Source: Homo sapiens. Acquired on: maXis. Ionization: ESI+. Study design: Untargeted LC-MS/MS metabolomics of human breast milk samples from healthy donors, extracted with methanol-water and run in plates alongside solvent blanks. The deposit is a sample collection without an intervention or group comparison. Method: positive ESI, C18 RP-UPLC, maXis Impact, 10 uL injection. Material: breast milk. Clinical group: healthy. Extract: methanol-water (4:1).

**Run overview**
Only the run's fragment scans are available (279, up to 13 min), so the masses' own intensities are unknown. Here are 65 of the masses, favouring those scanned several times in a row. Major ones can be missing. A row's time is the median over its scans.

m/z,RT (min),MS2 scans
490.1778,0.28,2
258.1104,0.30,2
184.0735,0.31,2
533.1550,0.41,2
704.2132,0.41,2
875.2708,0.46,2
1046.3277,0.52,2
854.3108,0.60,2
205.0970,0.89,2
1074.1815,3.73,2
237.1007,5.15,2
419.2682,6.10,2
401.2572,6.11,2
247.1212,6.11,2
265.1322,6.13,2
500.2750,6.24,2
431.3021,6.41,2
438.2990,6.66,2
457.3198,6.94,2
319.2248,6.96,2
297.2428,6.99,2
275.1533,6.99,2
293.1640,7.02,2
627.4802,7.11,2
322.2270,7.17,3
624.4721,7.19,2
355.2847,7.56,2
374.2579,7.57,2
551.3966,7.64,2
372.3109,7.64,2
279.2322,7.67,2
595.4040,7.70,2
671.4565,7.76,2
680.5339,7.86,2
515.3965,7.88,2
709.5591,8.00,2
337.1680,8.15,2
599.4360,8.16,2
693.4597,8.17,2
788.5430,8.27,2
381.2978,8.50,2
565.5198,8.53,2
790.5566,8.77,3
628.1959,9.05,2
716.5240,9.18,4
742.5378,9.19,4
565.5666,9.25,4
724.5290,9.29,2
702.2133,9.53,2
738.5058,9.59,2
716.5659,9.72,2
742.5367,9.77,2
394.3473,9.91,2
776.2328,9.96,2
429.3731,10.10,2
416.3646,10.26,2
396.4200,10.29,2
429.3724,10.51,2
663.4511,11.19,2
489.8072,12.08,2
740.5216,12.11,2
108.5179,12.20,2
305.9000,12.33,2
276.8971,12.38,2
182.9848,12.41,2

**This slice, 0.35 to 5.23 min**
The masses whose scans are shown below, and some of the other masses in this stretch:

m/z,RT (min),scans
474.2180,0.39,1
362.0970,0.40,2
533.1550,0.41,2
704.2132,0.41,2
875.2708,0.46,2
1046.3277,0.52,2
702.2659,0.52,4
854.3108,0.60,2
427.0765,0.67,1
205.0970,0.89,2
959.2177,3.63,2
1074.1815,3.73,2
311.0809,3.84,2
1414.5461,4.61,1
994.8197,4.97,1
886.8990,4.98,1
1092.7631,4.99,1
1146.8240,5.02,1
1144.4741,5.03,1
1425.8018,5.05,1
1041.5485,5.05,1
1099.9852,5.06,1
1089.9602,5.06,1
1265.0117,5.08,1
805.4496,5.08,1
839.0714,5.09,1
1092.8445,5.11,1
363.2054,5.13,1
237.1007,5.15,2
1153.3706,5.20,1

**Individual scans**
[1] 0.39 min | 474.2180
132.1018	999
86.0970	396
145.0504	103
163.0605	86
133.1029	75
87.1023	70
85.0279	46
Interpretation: Tentative composition C18H36NO13+. This ion alone may not settle the call.
Peak formulas, by exact mass: 163.0605 = C6H11O5+ | 145.0504 = C6H9O4+ | 132.1018 = C6H14NO2+ | 86.0970 = C5H12N+ | 85.0279 = C4H5O2+

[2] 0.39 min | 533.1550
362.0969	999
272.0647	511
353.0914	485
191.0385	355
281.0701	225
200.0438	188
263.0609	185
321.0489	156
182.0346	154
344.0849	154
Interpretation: Precursor loses C6H12O6 to 353.0914. Tentative formulas, best first: C20H29N4O11S+ 0.15. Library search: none.

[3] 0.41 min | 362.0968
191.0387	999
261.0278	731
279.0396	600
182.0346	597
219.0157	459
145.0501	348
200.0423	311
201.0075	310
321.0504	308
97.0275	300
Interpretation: Precursor loses C6H12O6 to 182.0346. No confident formula. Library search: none.

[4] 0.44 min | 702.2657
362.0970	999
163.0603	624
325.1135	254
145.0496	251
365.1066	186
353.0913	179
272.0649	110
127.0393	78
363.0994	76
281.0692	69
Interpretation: Small ions: 127.0393 C6H7O3+. No confident formula. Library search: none.

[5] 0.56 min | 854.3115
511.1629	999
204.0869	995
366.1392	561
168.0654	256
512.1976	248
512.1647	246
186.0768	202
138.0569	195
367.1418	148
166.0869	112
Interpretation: The ion is C32H56NO25+. Class: Organooxygen compounds. This scan alone may not settle the call.
Peak formulas, by exact mass: 512.1976 = C20H34NO14+ | 366.1392 = C14H24NO10+ | 204.0869 = C8H14NO5+ | 186.0768 = C8H12NO4+ | 168.0654 = C8H10NO3+ | 166.0869 = C9H12NO2+

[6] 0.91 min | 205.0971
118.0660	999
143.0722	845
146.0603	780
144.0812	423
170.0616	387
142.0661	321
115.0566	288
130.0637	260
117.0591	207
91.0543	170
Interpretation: Likely formula C11H12N2O2 ([M+H]+, ion C11H13N2O2+). This scan alone may not settle the call.
Peak formulas, by exact mass: 146.0603 = C9H8NO+ (loss of C2H5NO) | 144.0812 = C10H10N+ (loss of CH3NO2) | 143.0722 = C10H9N+• | 142.0661 = C10H8N+ (loss of CH5NO2) | 118.0660 = C8H8N+ (loss of C3H5NO2) | 91.0543 = C7H7+ (loss of C4H6N2O2)

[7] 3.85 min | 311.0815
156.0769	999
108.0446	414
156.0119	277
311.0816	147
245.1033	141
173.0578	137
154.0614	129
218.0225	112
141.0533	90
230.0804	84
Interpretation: Likely Sulfadimethoxine, COc1cc(NS(=O)(=O)c2ccc(N)cc2)nc(OC)n1 (C12H14N4O4S, [M+H]+). Class: Benzene and substituted derivatives.
Possible structures for C12H14N4O4S [M+H]+ (probability): Sulfadimethoxine, COc1cc(NS(=O)(=O)c2ccc(N)cc2)nc(OC)n1 (78%) | sulphamoprine, COc1cc(OC)nc(NS(=O)(=O)c2ccc(N)cc2)n1 (9%) | Sulfadoxine, COc1ncnc(NS(=O)(=O)c2ccc(N)cc2)c1OC (5%) | not listed (8%)
Peak formulas, by exact mass: 311.0816 = precursor | 245.1033 = C12H13N4O2+ (loss of H2O2S) | 218.0225 = C6H8N3O4S+ (*S(=O)(=O)Nc1cc(OC)nc(OC)n1) | 173.0578 = C9H7N3O+• | 156.0769 = C6H10N3O2+ (*Nc1cc(OC)nc(OC)n1) | 156.0119 = C6H6NO2S+ (*S(=O)(=O)c1ccc(N)cc1) | 154.0614 = C6H8N3O2+ (*Nc1cc(OC)nc(OC)n1) | 108.0446 = C6H6NO+

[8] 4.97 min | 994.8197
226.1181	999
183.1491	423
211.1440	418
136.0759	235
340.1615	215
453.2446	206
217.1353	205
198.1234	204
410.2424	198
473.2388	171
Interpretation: Small ions: 136.0759 C8H10NO+. Commonly read as 136.0759 (tyrosine immonium), though other structures fit. No confident formula. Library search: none.

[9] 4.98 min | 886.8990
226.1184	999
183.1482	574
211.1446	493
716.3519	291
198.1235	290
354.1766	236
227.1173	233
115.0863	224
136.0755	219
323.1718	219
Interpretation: Small ions: 115.0863 C5H11N2O+. No confident formula. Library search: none.

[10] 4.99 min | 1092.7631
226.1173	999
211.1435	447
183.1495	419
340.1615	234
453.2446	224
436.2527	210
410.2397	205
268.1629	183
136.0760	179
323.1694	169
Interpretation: Small ions: 136.0760 C8H10NO+. Commonly read as 136.0760 (tyrosine immonium), though other structures fit. No confident formula. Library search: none.

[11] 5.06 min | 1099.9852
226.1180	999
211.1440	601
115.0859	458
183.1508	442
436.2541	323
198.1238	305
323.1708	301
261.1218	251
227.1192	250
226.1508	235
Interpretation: No confident formula. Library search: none.

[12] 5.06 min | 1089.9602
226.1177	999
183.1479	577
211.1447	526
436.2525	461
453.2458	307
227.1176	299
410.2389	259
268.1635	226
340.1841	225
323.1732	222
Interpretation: No confident formula. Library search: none.

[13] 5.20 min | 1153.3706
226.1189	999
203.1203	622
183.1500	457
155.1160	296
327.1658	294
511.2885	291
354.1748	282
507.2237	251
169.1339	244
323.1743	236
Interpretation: Small ions: 169.1339 C9H17N2O+. No confident formula. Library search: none.

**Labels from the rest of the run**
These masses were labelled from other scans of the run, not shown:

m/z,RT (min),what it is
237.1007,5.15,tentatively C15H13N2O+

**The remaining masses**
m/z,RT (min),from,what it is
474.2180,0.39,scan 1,tentatively C18H36NO13+
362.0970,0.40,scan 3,unlabelled
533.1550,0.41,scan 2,unlabelled
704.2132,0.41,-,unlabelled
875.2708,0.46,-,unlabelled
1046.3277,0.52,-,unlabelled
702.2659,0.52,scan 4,unlabelled
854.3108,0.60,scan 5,probably C32H56NO25+
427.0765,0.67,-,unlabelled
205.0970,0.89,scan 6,probably C11H12N2O2 [M+H]+
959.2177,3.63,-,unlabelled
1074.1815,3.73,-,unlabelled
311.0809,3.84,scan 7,"likely Sulfadimethoxine, C12H14N4O4S [M+H]+, often an added standard"
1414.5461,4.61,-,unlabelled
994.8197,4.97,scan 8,unlabelled
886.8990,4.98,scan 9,unlabelled
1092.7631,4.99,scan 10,unlabelled
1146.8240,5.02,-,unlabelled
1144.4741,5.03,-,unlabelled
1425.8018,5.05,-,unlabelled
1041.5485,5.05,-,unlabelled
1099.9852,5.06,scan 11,unlabelled
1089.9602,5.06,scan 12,unlabelled
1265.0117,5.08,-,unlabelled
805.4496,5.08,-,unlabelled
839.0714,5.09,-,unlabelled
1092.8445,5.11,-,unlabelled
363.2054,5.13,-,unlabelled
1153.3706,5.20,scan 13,unlabelled